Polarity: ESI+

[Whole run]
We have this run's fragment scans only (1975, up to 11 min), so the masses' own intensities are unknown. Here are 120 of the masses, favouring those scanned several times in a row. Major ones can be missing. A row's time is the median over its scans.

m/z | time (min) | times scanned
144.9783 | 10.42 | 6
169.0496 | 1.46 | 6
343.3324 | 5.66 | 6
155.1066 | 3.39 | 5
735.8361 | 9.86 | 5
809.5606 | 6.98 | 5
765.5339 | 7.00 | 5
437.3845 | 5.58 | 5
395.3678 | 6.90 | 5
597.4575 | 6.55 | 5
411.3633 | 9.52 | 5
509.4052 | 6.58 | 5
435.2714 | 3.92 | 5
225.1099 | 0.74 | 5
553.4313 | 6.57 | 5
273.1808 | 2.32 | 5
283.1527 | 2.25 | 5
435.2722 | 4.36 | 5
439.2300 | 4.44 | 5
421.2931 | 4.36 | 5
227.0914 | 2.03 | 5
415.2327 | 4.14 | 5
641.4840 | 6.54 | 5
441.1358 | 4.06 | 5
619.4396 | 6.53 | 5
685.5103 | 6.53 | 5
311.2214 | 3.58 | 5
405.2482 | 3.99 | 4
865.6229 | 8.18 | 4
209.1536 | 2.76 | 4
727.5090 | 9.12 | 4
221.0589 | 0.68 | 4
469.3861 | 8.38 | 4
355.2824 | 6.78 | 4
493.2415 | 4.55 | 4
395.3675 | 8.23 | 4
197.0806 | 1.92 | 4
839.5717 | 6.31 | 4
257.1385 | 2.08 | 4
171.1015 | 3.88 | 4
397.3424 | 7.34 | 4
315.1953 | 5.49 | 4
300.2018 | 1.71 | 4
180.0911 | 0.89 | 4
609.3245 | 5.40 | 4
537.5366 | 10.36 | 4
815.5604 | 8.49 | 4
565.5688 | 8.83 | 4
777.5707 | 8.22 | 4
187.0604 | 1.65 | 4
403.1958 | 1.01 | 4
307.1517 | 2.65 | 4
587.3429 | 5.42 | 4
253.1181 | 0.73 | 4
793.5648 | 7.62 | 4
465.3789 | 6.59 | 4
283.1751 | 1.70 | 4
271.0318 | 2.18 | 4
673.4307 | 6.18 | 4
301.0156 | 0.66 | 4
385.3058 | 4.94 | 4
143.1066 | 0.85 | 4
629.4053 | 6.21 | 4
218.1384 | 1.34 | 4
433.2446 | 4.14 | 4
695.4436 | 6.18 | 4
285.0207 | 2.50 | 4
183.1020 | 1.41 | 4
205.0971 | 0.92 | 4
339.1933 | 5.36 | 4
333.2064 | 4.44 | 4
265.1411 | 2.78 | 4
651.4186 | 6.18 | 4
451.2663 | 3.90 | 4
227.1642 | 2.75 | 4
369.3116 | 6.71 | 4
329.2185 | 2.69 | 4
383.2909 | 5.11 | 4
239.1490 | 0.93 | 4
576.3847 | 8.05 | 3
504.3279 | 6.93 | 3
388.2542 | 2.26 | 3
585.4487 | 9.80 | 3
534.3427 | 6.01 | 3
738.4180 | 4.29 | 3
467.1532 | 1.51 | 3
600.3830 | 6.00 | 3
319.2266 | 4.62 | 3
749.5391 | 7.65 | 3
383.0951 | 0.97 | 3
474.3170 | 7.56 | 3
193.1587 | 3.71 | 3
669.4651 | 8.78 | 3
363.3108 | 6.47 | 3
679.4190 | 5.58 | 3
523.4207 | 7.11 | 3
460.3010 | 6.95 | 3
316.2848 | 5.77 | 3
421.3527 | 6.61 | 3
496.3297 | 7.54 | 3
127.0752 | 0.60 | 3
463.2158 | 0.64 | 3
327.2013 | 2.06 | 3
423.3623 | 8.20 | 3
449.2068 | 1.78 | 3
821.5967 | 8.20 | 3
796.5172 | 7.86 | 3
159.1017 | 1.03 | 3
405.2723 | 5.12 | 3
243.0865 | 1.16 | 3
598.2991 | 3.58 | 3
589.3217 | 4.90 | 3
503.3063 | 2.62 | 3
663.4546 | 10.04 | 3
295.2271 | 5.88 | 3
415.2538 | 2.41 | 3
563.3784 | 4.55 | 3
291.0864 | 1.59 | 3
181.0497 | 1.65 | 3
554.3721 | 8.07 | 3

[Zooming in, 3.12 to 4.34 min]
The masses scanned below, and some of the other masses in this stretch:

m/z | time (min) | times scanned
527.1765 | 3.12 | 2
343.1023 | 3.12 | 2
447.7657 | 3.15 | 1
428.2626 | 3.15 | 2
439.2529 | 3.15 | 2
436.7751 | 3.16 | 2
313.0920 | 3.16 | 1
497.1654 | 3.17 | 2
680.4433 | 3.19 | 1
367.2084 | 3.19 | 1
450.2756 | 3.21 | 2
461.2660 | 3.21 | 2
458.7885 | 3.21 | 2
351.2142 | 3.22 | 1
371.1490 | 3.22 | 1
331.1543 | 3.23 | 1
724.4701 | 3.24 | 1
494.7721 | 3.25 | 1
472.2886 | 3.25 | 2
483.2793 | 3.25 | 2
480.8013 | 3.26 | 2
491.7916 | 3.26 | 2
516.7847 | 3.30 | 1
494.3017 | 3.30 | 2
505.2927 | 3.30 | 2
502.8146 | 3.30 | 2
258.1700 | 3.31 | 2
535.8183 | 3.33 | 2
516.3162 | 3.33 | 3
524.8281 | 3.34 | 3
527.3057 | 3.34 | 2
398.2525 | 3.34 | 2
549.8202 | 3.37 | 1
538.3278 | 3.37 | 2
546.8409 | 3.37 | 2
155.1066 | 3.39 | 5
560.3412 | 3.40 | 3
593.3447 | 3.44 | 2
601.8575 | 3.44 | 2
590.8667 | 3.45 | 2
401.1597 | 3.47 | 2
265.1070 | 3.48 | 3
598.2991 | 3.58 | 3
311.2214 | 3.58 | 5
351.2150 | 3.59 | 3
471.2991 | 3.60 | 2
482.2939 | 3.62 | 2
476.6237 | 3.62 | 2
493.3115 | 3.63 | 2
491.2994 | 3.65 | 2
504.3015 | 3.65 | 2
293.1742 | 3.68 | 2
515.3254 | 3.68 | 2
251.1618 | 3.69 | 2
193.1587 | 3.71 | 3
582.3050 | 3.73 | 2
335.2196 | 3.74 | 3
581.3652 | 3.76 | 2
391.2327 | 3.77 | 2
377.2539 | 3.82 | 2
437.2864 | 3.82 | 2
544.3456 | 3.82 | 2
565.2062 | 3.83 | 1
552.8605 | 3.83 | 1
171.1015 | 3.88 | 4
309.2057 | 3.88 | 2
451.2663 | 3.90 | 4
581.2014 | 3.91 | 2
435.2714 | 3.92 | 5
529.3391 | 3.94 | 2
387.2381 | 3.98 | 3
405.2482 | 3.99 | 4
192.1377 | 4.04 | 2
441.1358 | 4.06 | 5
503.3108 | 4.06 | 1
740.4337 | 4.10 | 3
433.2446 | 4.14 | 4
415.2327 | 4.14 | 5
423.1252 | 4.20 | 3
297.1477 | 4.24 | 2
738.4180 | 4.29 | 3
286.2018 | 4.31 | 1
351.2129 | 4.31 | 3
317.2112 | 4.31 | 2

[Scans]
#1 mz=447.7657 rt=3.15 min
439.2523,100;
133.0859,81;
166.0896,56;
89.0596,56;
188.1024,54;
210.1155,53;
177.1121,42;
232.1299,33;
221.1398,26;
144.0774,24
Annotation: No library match. Formula: undetermined. Fragments with one fitting formula: 133.0859 C6H13O3+, 89.0596 C4H9O2+. Often a marker: 133.0859 (polyethylene glycol unit), 89.0596 (polyethylene glycol unit); isomers are possible.

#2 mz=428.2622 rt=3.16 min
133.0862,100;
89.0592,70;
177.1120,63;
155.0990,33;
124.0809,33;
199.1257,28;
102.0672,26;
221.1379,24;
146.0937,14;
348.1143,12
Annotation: Tentative composition C22H38NO7+. A better scan would help confirm this. Confidence 0.79.
Assigned peaks: 221.1379 C10H21O5+ | 133.0862 C6H13O3+ | 89.0592 C4H9O2+

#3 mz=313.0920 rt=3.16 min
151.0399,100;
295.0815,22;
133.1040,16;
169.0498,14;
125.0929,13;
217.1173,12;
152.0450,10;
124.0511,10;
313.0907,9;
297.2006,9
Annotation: Tentative composition C14H17O8+.

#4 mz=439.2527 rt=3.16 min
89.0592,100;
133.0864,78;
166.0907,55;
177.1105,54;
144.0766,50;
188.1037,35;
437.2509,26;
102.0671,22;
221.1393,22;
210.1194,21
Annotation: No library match. Formula: undetermined. Fragments with one fitting formula: 144.0766 C5H10N3O2+, 133.0864 C6H13O3+, 89.0592 C4H9O2+. Often a marker: 133.0864 (polyethylene glycol unit), 89.0592 (polyethylene glycol unit); isomers are possible.

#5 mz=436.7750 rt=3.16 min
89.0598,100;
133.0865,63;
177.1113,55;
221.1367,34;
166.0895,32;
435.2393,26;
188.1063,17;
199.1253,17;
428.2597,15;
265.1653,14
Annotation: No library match. Formula: undetermined. Fragments with one fitting formula: 89.0598 C4H9O2+. Often a marker: 89.0598 (polyethylene glycol unit); isomers are possible.

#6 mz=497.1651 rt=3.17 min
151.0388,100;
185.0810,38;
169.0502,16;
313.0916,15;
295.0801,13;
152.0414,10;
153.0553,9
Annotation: Likely formula C23H28O12 ([M+H]+, ion C23H29O12+). A better scan would help confirm this. Confidence 0.72.
Assigned peaks: 313.0916 C14H17O8+ (loss of C9H12O4) | 295.0801 C14H15O7+ | 185.0810 C9H13O4+ | 169.0502 C8H9O4+ | 153.0553 C8H9O3+ | 151.0388 C8H7O3+

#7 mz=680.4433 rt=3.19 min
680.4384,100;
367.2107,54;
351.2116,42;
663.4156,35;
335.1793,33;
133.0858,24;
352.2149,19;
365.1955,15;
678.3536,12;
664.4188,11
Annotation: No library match. Formula: undetermined. Mass differences fit NH3 to 663.4156. Fragments with one fitting formula: 133.0858 C6H13O3+. Often a marker: 133.0858 (polyethylene glycol unit); isomers are possible.

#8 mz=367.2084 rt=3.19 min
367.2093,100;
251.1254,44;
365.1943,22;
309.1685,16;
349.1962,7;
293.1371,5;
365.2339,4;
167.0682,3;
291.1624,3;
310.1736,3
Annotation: Tentative composition C18H32NaO6+. Confidence 0.78.
Assigned peaks: 367.2093 C18H32NaO6+ precursor | 349.1962 C18H30NaO5+ (loss of H2O) | 251.1254 C12H20NaO4+ (loss of C6H12O2) | 167.0682 C7H12NaO3+

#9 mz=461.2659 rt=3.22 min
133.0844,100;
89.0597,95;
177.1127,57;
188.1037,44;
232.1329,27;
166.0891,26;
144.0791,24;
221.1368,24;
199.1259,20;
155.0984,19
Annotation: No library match. Formula: undetermined. Fragments with one fitting formula: 89.0597 C4H9O2+. Often a marker: 89.0597 (polyethylene glycol unit); isomers are possible.

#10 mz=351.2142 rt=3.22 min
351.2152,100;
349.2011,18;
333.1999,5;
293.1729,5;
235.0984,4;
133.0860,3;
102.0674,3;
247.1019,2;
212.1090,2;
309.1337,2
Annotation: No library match. Formula: undetermined. Fragments with one fitting formula: 133.0860 C6H13O3+. Often a marker: 133.0860 (polyethylene glycol unit); isomers are possible.

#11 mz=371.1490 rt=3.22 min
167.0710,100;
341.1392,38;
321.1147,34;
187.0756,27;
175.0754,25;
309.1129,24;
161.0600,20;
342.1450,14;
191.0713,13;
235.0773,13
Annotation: Tentative composition C21H23O6+.

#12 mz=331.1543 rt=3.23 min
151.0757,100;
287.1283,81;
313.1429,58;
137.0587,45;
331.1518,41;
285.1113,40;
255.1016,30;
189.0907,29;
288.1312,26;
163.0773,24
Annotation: Likely formula C19H22O5 ([M+H]+, ion C19H23O5+). Confidence 0.84.
Assigned peaks: 331.1518 C19H23O5+ precursor | 313.1429 C19H21O4+ (loss of H2O) | 287.1283 C17H19O4+ (loss of C2H4O) | 285.1113 C17H17O4+ (loss of C2H6O) | 255.1016 C16H15O3+ (loss of C3H8O2) | 189.0907 C12H13O2+ (loss of C7H10O3) | 151.0757 C9H11O2+ (loss of C10H12O3) | 137.0587 C8H9O2+ (loss of C11H14O3)

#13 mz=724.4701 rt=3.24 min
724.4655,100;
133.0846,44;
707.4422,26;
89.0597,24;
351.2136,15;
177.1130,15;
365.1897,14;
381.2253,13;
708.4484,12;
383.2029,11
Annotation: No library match. Formula: undetermined. Mass differences fit NH3 to 707.4422. Fragments with one fitting formula: 89.0597 C4H9O2+. Often a marker: 89.0597 (polyethylene glycol unit); isomers are possible.

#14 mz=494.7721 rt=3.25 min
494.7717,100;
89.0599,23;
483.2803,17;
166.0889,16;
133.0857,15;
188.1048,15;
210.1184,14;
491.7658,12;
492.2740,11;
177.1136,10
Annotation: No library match. Formula: undetermined. Fragments with one fitting formula: 133.0857 C6H13O3+, 89.0599 C4H9O2+. Often a marker: 133.0857 (polyethylene glycol unit), 89.0599 (polyethylene glycol unit); isomers are possible.

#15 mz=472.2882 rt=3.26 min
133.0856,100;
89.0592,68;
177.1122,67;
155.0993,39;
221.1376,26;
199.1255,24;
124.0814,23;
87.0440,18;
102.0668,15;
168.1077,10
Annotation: Tentative composition C24H42NO8+. A better scan would help confirm this. Confidence 0.69.
Assigned peaks: 221.1376 C10H21O5+ | 133.0856 C6H13O3+ | 89.0592 C4H9O2+ | 87.0440 C4H7O2+

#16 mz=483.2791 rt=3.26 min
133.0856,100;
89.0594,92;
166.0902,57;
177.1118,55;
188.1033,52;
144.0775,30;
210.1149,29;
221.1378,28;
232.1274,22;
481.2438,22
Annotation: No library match. Formula: undetermined. Fragments with one fitting formula: 133.0856 C6H13O3+, 89.0594 C4H9O2+. Often a marker: 133.0856 (polyethylene glycol unit), 89.0594 (polyethylene glycol unit); isomers are possible.

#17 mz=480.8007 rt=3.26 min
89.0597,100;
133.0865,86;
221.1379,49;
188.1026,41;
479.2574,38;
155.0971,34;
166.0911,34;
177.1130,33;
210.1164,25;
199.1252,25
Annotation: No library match. Formula: undetermined. Fragments with one fitting formula: 89.0597 C4H9O2+. Often a marker: 89.0597 (polyethylene glycol unit); isomers are possible.

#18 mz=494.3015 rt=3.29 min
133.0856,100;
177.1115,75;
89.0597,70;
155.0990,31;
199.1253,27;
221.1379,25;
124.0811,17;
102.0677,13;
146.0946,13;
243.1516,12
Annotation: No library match. Formula: undetermined. Fragments with one fitting formula: 133.0856 C6H13O3+, 89.0597 C4H9O2+. Often a marker: 133.0856 (polyethylene glycol unit), 89.0597 (polyethylene glycol unit); isomers are possible.

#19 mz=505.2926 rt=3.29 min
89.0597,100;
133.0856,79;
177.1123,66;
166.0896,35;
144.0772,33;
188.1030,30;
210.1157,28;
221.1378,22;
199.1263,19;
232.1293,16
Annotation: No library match. Formula: undetermined. Fragments with one fitting formula: 133.0856 C6H13O3+, 89.0597 C4H9O2+. Often a marker: 133.0856 (polyethylene glycol unit), 89.0597 (polyethylene glycol unit); isomers are possible.

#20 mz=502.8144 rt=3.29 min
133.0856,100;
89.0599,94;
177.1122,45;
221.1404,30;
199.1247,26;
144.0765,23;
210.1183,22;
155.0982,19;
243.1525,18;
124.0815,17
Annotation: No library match. Formula: undetermined. Fragments with one fitting formula: 144.0765 C5H10N3O2+, 133.0856 C6H13O3+, 89.0599 C4H9O2+. Often a marker: 133.0856 (polyethylene glycol unit), 89.0599 (polyethylene glycol unit); isomers are possible.

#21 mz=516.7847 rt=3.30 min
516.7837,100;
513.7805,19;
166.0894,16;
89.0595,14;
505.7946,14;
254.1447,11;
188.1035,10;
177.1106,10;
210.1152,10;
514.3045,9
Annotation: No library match. Formula: undetermined. Fragments with one fitting formula: 89.0595 C4H9O2+. Often a marker: 89.0595 (polyethylene glycol unit); isomers are possible.

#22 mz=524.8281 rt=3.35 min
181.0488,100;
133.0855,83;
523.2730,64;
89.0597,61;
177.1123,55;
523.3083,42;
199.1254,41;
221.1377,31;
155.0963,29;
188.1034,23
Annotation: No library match. Formula: undetermined. Fragments with one fitting formula: 133.0855 C6H13O3+, 89.0597 C4H9O2+. Often a marker: 133.0855 (polyethylene glycol unit), 89.0597 (polyethylene glycol unit); isomers are possible.

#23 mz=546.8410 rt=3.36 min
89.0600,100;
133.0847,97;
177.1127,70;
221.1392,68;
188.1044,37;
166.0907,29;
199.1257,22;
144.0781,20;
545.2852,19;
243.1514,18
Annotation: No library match. Formula: undetermined. Fragments with one fitting formula: 89.0600 C4H9O2+. Often a marker: 89.0600 (polyethylene glycol unit); isomers are possible.

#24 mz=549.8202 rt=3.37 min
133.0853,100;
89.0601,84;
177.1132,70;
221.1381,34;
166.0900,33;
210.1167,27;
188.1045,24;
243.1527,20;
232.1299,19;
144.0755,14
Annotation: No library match. Formula: undetermined. Fragments with one fitting formula: 89.0601 C4H9O2+. Often a marker: 89.0601 (polyethylene glycol unit); isomers are possible.

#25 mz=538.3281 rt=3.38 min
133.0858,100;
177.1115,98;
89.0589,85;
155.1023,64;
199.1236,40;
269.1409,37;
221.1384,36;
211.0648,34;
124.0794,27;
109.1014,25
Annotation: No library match. Formula: undetermined. Fragments with one fitting formula: 133.0858 C6H13O3+, 109.1014 C8H13+, 89.0589 C4H9O2+. Often a marker: 133.0858 (polyethylene glycol unit), 89.0589 (polyethylene glycol unit); isomers are possible.

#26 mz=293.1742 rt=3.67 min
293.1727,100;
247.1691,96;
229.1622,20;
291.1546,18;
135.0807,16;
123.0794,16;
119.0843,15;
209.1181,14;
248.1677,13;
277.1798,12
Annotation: The ion is C17H25O4+. Confidence 0.94.
Structure candidates for C17H24O4 [M+H]+, most likely first: CC1(C(=O)O)CCCC2(C)C3=C(CCC12)C(=O)C(O)CC3: 31% | CC1=C(C2(C)OC(=O)C3CCCCC32)C(C(=O)O)CCC1: 4% | other: 65%
Assigned peaks: 293.1727 C17H25O4+ precursor | 247.1691 C16H23O2+ (loss of CH2O2) | 135.0807 C9H11O+ (loss of C8H14O3) | 123.0794 C8H11O+ (loss of C9H14O3) | 119.0843 C9H11+ (loss of C8H14O4)

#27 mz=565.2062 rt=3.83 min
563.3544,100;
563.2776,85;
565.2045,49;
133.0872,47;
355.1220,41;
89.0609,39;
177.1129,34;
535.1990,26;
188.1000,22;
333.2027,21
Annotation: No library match. Formula: undetermined.

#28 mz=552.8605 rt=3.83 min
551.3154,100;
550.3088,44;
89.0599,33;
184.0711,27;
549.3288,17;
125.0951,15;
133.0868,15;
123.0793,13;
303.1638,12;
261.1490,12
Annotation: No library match. Formula: undetermined. Fragments with one fitting formula: 89.0599 C4H9O2+. Often a marker: 89.0599 (polyethylene glycol unit); isomers are possible.

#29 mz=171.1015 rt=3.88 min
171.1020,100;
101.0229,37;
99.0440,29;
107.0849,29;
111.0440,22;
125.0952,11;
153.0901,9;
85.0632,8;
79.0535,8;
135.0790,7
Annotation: The ion is C9H15O3+. Confidence 1.00.
Assigned peaks: 171.1020 C9H15O3+ precursor | 153.0901 C9H13O2+ (loss of H2O) | 125.0952 C8H13O+ (loss of CH2O2) | 111.0440 C6H7O2+ (loss of C3H8O) | 107.0849 C8H11+ (loss of CH2O2 + H2O) | 101.0229 C4H5O3+ (loss of C5H10) | 99.0440 C5H7O2+ (loss of C4H8O) | 79.0535 C6H7+ (loss of C3H8O3)

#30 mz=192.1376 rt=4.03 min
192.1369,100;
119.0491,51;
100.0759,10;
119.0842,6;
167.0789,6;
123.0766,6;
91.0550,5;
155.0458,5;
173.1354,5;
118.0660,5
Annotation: Likely formula C12H17NO ([M+H]+, ion C12H18NO+). Confidence 0.96.
Structure candidates for C12H17NO [M+H]+, most likely first: DEET, CCN(CC)C(=O)c1cccc(C)c1: 39% | N,N-diethyl-4-methylbenzamide, CCN(CC)C(=O)c1ccc(C)cc1: 9% | N,N-diethyl-2-methylbenzamide, CCN(CC)C(=O)c1ccccc1C: 4% | other: 48%
Assigned peaks: 192.1369 C12H18NO+ precursor | 119.0491 C8H7O+ (loss of C4H11N) | 100.0759 C5H10NO+ (loss of C7H8) | 91.0550 C7H7+ (loss of C5H11NO)

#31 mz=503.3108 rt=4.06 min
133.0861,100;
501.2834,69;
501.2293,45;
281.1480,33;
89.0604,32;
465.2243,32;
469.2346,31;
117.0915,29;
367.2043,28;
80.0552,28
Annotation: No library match. Formula: undetermined. Fragments with one fitting formula: 133.0861 C6H13O3+, 117.0915 C6H13O2+. Often a marker: 133.0861 (polyethylene glycol unit); isomers are possible.

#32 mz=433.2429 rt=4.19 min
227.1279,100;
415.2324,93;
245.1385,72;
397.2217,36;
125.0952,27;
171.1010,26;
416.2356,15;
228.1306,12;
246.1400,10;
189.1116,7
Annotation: Tentative composition C21H37O9+.
Assigned peaks: 415.2324 C21H35O8+ (loss of H2O) | 397.2217 C21H33O7+ (loss of 2 H2O) | 245.1385 C12H21O5+ (loss of C9H16O4) | 227.1279 C12H19O4+ | 189.1116 C9H17O4+ | 171.1010 C9H15O3+ | 125.0952 C8H13O+

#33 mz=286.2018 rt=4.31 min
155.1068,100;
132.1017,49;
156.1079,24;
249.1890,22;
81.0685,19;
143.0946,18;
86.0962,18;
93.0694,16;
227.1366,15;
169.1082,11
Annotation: The ion is C15H28NO4+. Confidence 0.97.
Assigned peaks: 155.1068 C9H15O2+ (loss of C6H13NO2) | 132.1017 C6H14NO2+ (loss of C9H14O2) | 93.0694 C7H9+ (loss of C8H19NO4) | 86.0962 C5H12N+

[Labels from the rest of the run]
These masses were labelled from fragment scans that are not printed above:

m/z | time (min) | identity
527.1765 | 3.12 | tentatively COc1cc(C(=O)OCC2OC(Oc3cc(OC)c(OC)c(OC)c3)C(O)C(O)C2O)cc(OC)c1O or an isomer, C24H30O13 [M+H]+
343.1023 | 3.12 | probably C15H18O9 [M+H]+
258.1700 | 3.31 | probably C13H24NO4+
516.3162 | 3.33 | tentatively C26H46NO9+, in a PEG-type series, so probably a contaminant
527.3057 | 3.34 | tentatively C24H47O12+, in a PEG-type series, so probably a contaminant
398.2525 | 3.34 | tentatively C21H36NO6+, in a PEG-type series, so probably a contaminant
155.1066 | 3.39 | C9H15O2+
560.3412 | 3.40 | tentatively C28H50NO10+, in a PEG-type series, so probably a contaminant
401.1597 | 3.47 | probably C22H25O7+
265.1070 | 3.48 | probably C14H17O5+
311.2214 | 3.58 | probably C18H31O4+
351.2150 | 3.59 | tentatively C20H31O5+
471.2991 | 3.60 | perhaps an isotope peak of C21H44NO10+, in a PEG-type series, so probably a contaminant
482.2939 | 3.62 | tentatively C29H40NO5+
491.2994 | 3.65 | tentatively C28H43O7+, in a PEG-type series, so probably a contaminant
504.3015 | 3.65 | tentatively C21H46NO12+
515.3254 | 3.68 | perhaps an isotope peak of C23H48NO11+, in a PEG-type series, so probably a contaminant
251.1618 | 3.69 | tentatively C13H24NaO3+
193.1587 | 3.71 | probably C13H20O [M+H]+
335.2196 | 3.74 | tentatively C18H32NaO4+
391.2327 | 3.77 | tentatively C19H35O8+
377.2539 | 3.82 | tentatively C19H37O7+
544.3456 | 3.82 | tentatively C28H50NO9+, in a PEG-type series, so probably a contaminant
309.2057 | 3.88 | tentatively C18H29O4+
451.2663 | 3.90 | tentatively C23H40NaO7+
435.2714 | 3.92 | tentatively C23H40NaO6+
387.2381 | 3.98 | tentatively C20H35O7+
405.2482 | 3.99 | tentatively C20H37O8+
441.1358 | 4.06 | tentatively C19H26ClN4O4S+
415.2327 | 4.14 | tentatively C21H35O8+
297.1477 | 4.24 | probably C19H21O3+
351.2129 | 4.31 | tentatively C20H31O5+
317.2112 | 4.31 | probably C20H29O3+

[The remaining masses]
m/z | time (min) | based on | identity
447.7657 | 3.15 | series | probably a PEG-type polymer or detergent, in a series 44.026 Da apart in neutral mass
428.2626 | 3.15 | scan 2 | tentatively C22H38NO7+, in a PEG-type series, so probably a contaminant
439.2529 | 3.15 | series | probably a PEG-type polymer or detergent, in a series 44.026 Da apart in neutral mass
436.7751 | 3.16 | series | probably a PEG-type polymer or detergent, in a series 44.026 Da apart in neutral mass
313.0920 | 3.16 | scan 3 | tentatively C14H17O8+
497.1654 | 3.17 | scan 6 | probably C23H28O12 [M+H]+
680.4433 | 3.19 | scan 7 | unknown
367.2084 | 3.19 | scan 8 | tentatively C18H32NaO6+
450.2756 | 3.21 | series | probably a PEG-type polymer or detergent, in a series 44.026 Da apart in neutral mass
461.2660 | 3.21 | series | probably a PEG-type polymer or detergent, in a series 44.026 Da apart in neutral mass
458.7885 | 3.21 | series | probably a PEG-type polymer or detergent, in a series 44.026 Da apart in neutral mass
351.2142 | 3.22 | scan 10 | unknown
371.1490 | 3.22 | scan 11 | tentatively C21H23O6+
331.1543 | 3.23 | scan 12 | probably C19H22O5 [M+H]+
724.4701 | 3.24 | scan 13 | unknown
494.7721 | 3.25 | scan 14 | unknown
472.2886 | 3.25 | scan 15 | tentatively C24H42NO8+, in a PEG-type series, so probably a contaminant
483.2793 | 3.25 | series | probably a PEG-type polymer or detergent, in a series 44.026 Da apart in neutral mass
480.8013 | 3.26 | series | probably a PEG-type polymer or detergent, in a series 44.026 Da apart in neutral mass
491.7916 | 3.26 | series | probably a PEG-type polymer or detergent, in a series 44.026 Da apart in neutral mass
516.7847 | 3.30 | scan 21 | unknown
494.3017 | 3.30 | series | probably a PEG-type polymer or detergent, in a series 44.026 Da apart in neutral mass
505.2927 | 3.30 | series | probably a PEG-type polymer or detergent, in a series 44.026 Da apart in neutral mass
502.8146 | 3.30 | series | probably a PEG-type polymer or detergent, in a series 44.026 Da apart in neutral mass
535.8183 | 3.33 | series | probably a PEG-type polymer or detergent, in a series 44.026 Da apart in neutral mass
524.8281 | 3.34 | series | probably a PEG-type polymer or detergent, in a series 44.026 Da apart in neutral mass
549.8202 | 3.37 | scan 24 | unknown
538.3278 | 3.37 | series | probably a PEG-type polymer or detergent, in a series 44.026 Da apart in neutral mass
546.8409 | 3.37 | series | probably a PEG-type polymer or detergent, in a series 44.026 Da apart in neutral mass
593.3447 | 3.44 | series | probably a PEG-type polymer or detergent, in a series 44.026 Da apart in neutral mass
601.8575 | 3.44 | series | probably a PEG-type polymer or detergent, in a series 44.026 Da apart in neutral mass
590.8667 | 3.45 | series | probably a PEG-type polymer or detergent, in a series 44.026 Da apart in neutral mass
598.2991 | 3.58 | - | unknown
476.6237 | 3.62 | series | probably a PEG-type polymer or detergent, in a series 44.026 Da apart in neutral mass
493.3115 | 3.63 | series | probably a PEG-type polymer or detergent, in a series 44.026 Da apart in neutral mass
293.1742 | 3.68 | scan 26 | C17H25O4+
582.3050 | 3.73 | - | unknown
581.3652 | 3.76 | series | probably a PEG-type polymer or detergent, in a series 44.026 Da apart in neutral mass
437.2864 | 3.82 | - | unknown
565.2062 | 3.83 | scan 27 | unknown
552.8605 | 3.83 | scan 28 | unknown
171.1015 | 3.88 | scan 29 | C9H15O3+
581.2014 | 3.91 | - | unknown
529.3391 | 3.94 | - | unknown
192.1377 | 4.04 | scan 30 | probably C12H17NO [M+H]+
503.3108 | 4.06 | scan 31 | unknown
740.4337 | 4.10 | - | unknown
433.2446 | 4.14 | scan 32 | tentatively C21H37O9+
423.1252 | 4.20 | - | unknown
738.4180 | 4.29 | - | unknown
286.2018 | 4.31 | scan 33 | C15H28NO4+